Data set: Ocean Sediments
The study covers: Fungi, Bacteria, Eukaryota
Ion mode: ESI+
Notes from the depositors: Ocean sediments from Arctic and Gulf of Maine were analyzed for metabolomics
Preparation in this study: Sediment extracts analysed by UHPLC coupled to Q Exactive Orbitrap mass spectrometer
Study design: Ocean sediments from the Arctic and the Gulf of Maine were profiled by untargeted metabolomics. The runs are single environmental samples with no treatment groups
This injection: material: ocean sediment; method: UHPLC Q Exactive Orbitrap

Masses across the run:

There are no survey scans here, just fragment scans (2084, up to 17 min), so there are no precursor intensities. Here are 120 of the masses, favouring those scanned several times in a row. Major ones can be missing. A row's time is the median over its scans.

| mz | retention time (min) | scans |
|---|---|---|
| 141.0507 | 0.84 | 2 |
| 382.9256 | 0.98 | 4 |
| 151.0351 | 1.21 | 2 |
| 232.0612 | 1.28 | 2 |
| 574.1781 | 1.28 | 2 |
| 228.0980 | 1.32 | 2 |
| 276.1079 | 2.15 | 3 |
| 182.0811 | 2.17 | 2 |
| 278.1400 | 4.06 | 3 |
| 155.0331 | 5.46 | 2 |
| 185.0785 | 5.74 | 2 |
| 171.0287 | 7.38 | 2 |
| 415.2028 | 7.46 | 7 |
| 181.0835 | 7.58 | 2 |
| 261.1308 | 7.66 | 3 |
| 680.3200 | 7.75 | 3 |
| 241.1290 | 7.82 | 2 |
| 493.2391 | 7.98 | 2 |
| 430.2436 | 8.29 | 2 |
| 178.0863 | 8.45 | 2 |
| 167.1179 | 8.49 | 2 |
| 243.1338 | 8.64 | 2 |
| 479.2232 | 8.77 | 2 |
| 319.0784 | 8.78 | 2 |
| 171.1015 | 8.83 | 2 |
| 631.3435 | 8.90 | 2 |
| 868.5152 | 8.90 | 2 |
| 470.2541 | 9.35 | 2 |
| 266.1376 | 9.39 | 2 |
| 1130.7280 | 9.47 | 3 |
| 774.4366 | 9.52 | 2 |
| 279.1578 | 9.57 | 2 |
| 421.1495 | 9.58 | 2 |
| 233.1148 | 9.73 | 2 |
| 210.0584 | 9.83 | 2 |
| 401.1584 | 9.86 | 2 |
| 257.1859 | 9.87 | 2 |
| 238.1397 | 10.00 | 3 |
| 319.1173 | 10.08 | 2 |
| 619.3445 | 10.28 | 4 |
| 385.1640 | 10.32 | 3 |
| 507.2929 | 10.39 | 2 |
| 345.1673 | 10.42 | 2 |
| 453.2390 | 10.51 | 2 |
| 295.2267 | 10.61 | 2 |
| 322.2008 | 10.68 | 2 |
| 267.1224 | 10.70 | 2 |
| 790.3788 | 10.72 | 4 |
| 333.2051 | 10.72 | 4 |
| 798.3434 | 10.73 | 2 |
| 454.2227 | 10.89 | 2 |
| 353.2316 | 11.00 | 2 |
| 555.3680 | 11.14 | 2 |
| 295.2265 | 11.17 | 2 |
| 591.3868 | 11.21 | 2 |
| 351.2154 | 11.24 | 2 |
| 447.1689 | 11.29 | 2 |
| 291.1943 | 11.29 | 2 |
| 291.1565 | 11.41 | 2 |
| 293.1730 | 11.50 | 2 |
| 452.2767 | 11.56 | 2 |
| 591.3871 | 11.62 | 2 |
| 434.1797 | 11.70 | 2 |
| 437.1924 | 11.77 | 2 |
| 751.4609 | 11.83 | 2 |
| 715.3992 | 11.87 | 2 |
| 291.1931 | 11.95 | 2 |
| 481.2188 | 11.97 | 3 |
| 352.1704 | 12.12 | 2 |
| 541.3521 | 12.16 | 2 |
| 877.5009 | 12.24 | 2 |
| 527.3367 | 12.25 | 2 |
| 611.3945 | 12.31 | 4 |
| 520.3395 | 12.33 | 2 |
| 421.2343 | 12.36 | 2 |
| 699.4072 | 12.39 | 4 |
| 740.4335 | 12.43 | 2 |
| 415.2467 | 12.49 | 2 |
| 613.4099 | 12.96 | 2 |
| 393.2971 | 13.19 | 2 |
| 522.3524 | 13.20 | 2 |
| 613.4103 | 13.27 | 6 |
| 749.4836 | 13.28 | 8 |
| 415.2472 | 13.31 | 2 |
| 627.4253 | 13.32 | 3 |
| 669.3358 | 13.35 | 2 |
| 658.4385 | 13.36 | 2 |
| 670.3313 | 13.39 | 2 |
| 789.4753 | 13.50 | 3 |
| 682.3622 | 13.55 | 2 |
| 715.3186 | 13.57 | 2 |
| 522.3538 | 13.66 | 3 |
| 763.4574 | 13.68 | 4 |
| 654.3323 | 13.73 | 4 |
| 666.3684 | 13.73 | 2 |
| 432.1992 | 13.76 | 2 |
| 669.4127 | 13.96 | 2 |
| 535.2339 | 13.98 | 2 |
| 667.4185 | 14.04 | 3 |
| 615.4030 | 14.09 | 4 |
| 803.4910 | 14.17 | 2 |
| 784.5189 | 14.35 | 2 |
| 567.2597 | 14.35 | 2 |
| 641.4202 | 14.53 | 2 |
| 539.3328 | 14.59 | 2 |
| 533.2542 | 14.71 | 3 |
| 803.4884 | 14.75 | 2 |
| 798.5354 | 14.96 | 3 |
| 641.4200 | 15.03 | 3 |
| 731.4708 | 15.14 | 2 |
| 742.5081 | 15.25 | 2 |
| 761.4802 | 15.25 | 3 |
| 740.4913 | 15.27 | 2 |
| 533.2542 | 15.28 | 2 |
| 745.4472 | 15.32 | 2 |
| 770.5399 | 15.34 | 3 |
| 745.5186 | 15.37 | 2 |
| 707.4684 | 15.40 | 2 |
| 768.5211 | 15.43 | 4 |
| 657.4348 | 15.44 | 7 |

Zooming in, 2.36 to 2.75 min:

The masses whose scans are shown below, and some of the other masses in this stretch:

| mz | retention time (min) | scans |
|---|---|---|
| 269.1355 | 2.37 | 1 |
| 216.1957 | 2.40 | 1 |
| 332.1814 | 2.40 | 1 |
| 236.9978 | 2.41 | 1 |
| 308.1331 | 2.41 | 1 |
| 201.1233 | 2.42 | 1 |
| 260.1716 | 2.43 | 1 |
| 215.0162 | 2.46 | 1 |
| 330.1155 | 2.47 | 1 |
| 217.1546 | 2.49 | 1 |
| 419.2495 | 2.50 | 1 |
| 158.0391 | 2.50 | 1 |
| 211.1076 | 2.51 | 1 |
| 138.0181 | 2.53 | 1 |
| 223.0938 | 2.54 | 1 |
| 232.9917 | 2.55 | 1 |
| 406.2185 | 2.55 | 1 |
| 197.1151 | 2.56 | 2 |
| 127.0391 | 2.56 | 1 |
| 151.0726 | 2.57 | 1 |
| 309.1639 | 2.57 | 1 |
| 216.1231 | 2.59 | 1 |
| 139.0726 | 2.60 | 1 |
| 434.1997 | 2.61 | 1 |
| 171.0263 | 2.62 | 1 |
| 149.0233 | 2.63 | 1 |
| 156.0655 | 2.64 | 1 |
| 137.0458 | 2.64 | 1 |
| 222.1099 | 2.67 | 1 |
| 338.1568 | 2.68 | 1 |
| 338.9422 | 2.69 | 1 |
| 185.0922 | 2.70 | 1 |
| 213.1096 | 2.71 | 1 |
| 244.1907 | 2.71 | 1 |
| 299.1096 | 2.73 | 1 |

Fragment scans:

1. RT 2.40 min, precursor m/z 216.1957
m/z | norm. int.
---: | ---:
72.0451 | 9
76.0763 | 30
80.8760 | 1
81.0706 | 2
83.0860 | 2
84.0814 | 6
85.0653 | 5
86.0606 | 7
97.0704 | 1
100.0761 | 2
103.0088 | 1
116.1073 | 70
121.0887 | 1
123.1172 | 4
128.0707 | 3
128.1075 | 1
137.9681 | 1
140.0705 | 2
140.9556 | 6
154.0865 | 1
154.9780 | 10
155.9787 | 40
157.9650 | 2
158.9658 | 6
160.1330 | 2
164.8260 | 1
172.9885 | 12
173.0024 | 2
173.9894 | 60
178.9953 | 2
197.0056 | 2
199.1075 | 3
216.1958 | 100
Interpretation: Ion C12H26NO2+, likely [M+H]+ of C12H25NO2; structure open.

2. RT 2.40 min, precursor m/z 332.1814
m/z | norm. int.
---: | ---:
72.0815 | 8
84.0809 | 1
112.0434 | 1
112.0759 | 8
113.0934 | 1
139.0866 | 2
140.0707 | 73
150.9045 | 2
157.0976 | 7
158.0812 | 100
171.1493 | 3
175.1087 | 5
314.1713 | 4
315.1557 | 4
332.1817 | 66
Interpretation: The ion is C14H26N3O6+.
Fragment ions: m/z 72.0815 C4H10N+ | m/z 112.0759 C6H10NO+ | m/z 140.0707 C7H10NO2+ | m/z 157.0976 C7H13N2O2+ | m/z 158.0812 C7H12NO3+ | m/z 175.1087 C7H15N2O3+ | m/z 314.1713 C14H24N3O5+ loss of H2O | m/z 315.1557 C14H23N2O6+ loss of NH3 | m/z 332.1817 precursor

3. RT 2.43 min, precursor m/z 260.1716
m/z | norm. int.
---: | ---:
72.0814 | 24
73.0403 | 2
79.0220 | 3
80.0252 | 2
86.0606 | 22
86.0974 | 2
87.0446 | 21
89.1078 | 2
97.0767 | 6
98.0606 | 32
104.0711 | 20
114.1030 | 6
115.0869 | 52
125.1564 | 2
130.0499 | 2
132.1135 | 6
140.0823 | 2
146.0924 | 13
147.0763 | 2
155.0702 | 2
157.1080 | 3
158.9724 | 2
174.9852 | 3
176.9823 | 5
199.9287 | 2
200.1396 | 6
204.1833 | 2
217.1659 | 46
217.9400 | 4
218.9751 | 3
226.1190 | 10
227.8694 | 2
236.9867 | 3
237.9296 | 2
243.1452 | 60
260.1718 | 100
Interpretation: Ion C10H22N5O3+, likely [M+H]+ of C10H21N5O3; structure open. Likely class: Carboxylic acids and derivatives.
Fragment ions: m/z 72.0814 C4H10N+ | m/z 86.0606 C4H8NO+ | m/z 87.0446 C4H7O2+ | m/z 97.0767 C5H9N2+ | m/z 98.0606 C5H8NO+ | m/z 104.0711 C4H10NO2+ | m/z 114.1030 C5H12N3+ | m/z 115.0869 C5H11N2O+ | m/z 132.1135 C5H14N3O+ | m/z 146.0924 C5H12N3O2+ | m/z 157.1080 C6H13N4O+ | m/z 200.1396 C9H18N3O2+ loss of CH4N2O | m/z 217.1659 C9H21N4O2+ loss of HNCO | m/z 243.1452 C10H19N4O3+ loss of NH3 | m/z 260.1718 precursor

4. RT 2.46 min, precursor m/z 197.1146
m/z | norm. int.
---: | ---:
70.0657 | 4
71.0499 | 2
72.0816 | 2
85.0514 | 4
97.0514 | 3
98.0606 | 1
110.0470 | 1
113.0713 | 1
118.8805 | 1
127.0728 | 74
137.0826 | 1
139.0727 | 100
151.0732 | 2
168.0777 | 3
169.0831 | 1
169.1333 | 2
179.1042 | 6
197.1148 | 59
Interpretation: Ion C7H13N6O+, likely [M+H]+ of C7H12N6O; structure open.
Structure candidates for C7H12N6O [M+H]+, most likely first: CC(=O)CCNc1nc(N)nc(N)n1 (in silico) 0.19 | 2-N-(prop-2-enoxymethyl)-1,3,5-triazine-2,4,6-triamine, C=CCOCNc1nc(N)nc(N)n1 0.14 | not listed 0.67
Fragment ions: m/z 70.0657 C4H8N+ | m/z 179.1042 C7H11N6+ loss of H2O | m/z 197.1148 precursor

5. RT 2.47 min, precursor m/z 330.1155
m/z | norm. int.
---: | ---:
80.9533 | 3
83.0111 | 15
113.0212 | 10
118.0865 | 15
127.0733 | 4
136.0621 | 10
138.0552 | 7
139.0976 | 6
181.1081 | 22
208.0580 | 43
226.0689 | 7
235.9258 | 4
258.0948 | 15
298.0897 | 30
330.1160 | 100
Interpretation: Ion C12H21NNaO8+, likely [M+Na]+ of C12H21NO8; structure open. Likely class: Organooxygen compounds.
Structure candidates for C12H21NO8 [M+Na]+, most likely first: COC1OC(CO)C(O)C(OC(C)C(=O)O)C1NC(C)=O 0.49 | not listed 0.51
Fragment ions: m/z 83.0111 C2H4NaO2+ | m/z 113.0212 C3H6NaO3+ | m/z 118.0865 C5H12NO2+ | m/z 127.0733 C5H12NaO2+ | m/z 138.0552 C7H8NO2+ | m/z 181.1081 C7H17O5+ | m/z 208.0580 C8H11NNaO4+ | m/z 226.0689 C8H13NNaO5+ | m/z 258.0948 C9H17NNaO6+ loss of C3H4O2 | m/z 298.0897 C11H17NNaO7+ loss of CH4O | m/z 330.1160 precursor

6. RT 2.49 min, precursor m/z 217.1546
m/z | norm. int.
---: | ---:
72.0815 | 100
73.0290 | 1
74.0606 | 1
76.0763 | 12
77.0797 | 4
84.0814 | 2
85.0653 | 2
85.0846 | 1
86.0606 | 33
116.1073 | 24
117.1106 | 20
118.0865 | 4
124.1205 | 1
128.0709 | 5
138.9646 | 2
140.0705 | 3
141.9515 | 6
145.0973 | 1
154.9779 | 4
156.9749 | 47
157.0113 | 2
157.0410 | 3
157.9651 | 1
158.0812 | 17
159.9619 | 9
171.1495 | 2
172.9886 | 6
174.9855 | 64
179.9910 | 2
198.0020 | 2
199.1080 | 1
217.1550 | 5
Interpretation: Ion C10H21N2O3+, likely [M+H]+ of C10H20N2O3; structure open. Likely class: Carboxylic acids and derivatives.
Fragment ions: m/z 72.0815 C4H10N+ | m/z 76.0763 C3H10NO+ | m/z 86.0606 C4H8NO+ | m/z 116.1073 C6H14NO+ | m/z 128.0709 C6H10NO2+ loss of C4H11NO | m/z 158.0812 C7H12NO3+ loss of C3H9N | m/z 217.1550 precursor

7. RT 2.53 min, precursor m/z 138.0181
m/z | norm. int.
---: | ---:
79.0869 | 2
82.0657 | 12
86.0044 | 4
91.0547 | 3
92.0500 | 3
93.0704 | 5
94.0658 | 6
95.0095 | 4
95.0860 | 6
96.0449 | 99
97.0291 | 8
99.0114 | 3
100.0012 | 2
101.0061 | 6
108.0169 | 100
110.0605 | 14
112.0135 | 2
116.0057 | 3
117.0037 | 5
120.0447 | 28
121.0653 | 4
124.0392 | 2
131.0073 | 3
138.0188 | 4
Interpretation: No confident match or formula.

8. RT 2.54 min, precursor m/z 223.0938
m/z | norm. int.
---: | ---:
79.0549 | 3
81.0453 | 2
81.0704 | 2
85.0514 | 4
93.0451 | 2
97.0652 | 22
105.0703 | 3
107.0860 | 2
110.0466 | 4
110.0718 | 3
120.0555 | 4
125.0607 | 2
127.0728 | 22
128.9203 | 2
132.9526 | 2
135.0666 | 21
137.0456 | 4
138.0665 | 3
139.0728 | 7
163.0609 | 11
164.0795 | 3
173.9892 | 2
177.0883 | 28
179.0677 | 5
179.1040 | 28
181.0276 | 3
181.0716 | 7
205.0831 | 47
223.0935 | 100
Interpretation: Ion C8H11N6O2+, likely [M+H]+ of C8H10N6O2; structure open.
Structure candidates for C8H10N6O2 [M+H]+, most likely first: C#CCC(Nc1nc(N)nc(N)n1)C(=O)O (in silico) 0.17 | not listed 0.83
Fragment ions: m/z 81.0453 C4H5N2+ | m/z 93.0451 C5H5N2+ | m/z 110.0718 C5H8N3+ | m/z 120.0555 C6H6N3+ | m/z 135.0666 C6H7N4+ loss of C2H4N2O2 | m/z 137.0456 C5H5N4O+ loss of C3H6N2O | m/z 138.0665 C6H8N3O+ loss of C2H3N3O | m/z 177.0883 C7H9N6+ loss of CH2O2 | m/z 179.0677 C6H7N6O+ loss of C2H4O | m/z 179.1040 C7H11N6+ loss of CO2 | m/z 181.0716 C7H9N4O2+ loss of CH2N2 | m/z 205.0831 C8H9N6O+ loss of H2O | m/z 223.0935 precursor

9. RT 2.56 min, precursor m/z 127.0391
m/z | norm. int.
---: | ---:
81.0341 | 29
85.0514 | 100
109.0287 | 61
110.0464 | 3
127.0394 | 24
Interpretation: The ion is C6H7O3+.

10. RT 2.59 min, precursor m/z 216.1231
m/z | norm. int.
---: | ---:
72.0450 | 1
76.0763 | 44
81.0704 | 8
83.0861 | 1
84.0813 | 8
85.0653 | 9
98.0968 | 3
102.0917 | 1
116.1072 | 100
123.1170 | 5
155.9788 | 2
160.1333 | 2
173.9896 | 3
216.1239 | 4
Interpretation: The ion is C10H18NO4+.
Fragment ions: m/z 76.0763 C3H10NO+ | m/z 81.0704 C6H9+ | m/z 84.0813 C5H10N+ | m/z 85.0653 C5H9O+ | m/z 116.1072 C6H14NO+ | m/z 123.1170 C9H15+ loss of CH3NO4 | m/z 216.1239 precursor

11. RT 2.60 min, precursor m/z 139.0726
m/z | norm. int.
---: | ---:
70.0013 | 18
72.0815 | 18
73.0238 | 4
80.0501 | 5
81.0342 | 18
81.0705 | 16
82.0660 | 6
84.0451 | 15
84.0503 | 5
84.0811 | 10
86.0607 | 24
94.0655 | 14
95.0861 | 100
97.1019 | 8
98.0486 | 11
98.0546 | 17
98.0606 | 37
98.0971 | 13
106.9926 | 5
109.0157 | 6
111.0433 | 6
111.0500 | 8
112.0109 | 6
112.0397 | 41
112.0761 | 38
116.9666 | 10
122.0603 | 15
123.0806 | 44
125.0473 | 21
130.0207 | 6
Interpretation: Ion formula probably C4H7N6+. Possibly formed in the source. Much of the strong signal is not assigned to this ion.

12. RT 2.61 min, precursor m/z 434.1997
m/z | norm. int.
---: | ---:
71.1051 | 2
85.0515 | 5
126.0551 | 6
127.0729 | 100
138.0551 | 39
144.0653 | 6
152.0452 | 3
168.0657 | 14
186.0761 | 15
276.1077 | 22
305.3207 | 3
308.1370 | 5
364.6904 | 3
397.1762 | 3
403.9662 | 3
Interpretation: Tentative formulas, best first: C17H33NNaO10+ 0.57. The first would be C17H33NO10 as [M+Na]+. Under C17H33NNaO10+: peaks explained: 276.1077 C11H18NO7+, 186.0761 C8H12NO4+, 168.0657 C8H10NO3+, 144.0653 C6H10NO3+, 138.0551 C7H8NO2+, 127.0729 C5H12NaO2+, 126.0551 C6H8NO2+.

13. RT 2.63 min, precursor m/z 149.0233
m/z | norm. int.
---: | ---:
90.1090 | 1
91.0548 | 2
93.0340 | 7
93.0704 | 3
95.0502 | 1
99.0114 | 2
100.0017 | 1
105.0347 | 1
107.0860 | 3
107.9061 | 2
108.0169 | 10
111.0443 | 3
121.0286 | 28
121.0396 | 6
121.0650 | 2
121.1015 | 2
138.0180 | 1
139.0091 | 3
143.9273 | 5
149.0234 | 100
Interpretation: The ion is C8H5O3+.
Fragment ions: m/z 93.0340 C6H5O+ loss of C2O2 | m/z 105.0347 C7H5O+ loss of CO2 | m/z 121.0286 C7H5O2+ loss of CO | m/z 149.0234 precursor

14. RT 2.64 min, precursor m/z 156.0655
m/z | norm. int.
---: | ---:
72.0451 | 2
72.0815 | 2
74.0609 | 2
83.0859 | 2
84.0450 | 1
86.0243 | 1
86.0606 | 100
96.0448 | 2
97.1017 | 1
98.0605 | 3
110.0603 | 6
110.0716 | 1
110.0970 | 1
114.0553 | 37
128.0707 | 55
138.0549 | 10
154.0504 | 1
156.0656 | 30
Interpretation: The ion is C7H10NO3+.
Fragment ions: m/z 86.0606 C4H8NO+ loss of C3H2O2 | m/z 110.0603 C6H8NO+ loss of CH2O2 | m/z 114.0553 C5H8NO2+ loss of C2H2O | m/z 128.0707 C6H10NO2+ loss of CO | m/z 138.0549 C7H8NO2+ loss of H2O | m/z 156.0656 precursor

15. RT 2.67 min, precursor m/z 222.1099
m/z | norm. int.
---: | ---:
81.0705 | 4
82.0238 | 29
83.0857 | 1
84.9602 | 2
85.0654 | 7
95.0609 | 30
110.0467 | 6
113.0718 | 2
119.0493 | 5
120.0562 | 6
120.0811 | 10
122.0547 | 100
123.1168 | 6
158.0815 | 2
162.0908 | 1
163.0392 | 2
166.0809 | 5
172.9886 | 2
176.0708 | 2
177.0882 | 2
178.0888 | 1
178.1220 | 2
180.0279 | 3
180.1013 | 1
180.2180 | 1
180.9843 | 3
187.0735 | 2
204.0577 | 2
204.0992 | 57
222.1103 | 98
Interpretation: Ion formula probably C10H17NNaO3+. Another ion of the same compound would help confirm this.

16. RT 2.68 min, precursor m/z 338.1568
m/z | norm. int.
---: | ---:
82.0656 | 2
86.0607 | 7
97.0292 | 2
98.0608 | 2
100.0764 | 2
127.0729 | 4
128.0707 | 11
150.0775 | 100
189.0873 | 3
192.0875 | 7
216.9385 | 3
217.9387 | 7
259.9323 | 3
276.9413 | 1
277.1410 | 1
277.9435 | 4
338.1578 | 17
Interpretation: Ion C13H20N7O4+, likely [M+H]+ of C13H19N7O4; structure open. Likely class: Purine nucleosides.
Fragment ions: m/z 86.0607 C4H8NO+ | m/z 128.0707 C6H10NO2+ | m/z 338.1578 precursor

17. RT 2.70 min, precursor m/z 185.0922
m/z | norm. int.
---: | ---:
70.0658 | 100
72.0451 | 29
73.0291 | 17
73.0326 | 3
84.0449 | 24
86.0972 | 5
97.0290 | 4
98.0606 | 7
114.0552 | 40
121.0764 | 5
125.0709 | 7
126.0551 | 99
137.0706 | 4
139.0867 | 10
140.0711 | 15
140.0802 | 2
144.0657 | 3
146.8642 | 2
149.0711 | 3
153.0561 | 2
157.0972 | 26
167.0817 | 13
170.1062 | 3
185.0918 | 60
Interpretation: The ion is C8H13N2O3+.
Fragment ions: m/z 70.0658 C4H8N+ | m/z 72.0451 C3H6NO+ | m/z 73.0291 C3H5O2+ | m/z 84.0449 C4H6NO+ | m/z 86.0972 C5H12N+ loss of C3HNO3 | m/z 98.0606 C5H8NO+ loss of C3H5NO2 | m/z 114.0552 C5H8NO2+ loss of C3H5NO | m/z 121.0764 C7H9N2+ loss of CH2O2 + H2O | m/z 125.0709 C6H9N2O+ loss of C2H4O2 | m/z 126.0551 C6H8NO2+ loss of C2H5NO | m/z 137.0706 C7H9N2O+ loss of CH4O2 | m/z 139.0867 C7H11N2O+ loss of CH2O2 | m/z 140.0711 C7H10NO2+ loss of CH3NO | m/z 157.0972 C7H13N2O2+ loss of CO | m/z 167.0817 C8H11N2O2+ loss of H2O | m/z 185.0918 precursor

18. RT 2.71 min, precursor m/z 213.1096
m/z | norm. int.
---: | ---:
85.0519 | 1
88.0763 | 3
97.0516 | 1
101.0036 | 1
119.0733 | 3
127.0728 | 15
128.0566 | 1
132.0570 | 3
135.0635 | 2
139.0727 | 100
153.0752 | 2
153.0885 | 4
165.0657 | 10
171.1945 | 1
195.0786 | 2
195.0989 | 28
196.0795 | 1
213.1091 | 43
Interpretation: Ion C7H13N6O2+, likely [M+H]+ of C7H12N6O2; structure open.
Fragment ions: m/z 195.0989 C7H11N6O+ loss of H2O | m/z 213.1091 precursor

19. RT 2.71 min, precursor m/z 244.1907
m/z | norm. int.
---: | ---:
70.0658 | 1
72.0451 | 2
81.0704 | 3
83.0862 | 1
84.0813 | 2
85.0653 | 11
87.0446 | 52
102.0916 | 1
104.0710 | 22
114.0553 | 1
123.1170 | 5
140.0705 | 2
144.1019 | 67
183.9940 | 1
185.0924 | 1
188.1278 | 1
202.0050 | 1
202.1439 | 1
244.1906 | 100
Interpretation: Ion C13H26NO3+, likely [M+H]+ of C13H25NO3; structure open. Likely class: Piperidines.
Structure candidates for C13H25NO3 [M+H]+, most likely first: CC(=O)OCCN1C(C)(C)CC(O)CC1(C)C (in silico) 0.13 | CC1(C)CC(O)CC(C)(C)N1CCCC(=O)O 0.06 | not listed 0.81
Fragment ions: m/z 81.0704 C6H9+ | m/z 85.0653 C5H9O+ | m/z 87.0446 C4H7O2+ | m/z 104.0710 C4H10NO2+ | m/z 123.1170 C9H15+ | m/z 144.1019 C7H14NO2+ | m/z 244.1906 precursor

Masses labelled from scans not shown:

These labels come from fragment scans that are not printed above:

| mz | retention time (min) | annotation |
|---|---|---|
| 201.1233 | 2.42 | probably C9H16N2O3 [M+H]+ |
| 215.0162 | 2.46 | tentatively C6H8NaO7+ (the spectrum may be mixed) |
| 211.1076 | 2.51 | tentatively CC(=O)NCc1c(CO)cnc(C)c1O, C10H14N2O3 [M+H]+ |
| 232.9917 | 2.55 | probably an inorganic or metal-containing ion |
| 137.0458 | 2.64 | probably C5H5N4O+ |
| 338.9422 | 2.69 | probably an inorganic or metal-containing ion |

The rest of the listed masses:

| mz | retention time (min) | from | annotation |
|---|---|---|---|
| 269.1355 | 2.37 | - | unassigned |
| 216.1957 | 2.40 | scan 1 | probably C12H25NO2 [M+H]+ |
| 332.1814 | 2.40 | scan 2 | C14H26N3O6+ |
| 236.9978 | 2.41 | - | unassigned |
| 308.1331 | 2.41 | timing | probably [M+H]+ of the molecule that gives 330.1155 (C12H21NO8) |
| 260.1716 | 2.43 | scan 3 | probably C10H21N5O3 [M+H]+ |
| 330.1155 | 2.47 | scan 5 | probably C12H21NO8 [M+Na]+ |
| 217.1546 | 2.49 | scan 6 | probably C10H20N2O3 [M+H]+ |
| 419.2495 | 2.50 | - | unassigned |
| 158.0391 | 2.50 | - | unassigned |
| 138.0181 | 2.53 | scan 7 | unassigned |
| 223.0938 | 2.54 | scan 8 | probably C8H10N6O2 [M+H]+ |
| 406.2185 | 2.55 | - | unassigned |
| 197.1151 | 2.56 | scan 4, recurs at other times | probably C7H12N6O [M+H]+ (perhaps background, or a peak's tail) |
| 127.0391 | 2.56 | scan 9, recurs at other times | probably C6H7O3+ (perhaps background, or a peak's tail) |
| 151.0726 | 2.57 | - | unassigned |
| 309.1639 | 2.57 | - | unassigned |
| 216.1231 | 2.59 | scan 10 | C10H18NO4+ |
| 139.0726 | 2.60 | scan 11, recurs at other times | tentatively C4H7N6+ (the spectrum may be mixed) (perhaps background, or a peak's tail) |
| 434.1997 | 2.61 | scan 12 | unassigned |
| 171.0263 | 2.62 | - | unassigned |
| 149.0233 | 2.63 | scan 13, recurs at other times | C8H5O3+ (perhaps background, or a peak's tail) |
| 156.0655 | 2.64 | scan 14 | C7H10NO3+ |
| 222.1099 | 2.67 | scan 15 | tentatively C10H17NNaO3+ |
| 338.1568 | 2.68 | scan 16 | probably C13H19N7O4 [M+H]+ |
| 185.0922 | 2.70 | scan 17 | C8H13N2O3+ |
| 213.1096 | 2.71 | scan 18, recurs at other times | probably C7H12N6O2 [M+H]+ (perhaps background, or a peak's tail) |
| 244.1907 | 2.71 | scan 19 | probably C13H25NO3 [M+H]+ |
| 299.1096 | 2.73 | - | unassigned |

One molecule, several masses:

- At 2.47 min, 2 masses probably come from one molecule, C12H21NO8: 330.1155 [M+Na]+ and 308.1331 [M+H]+.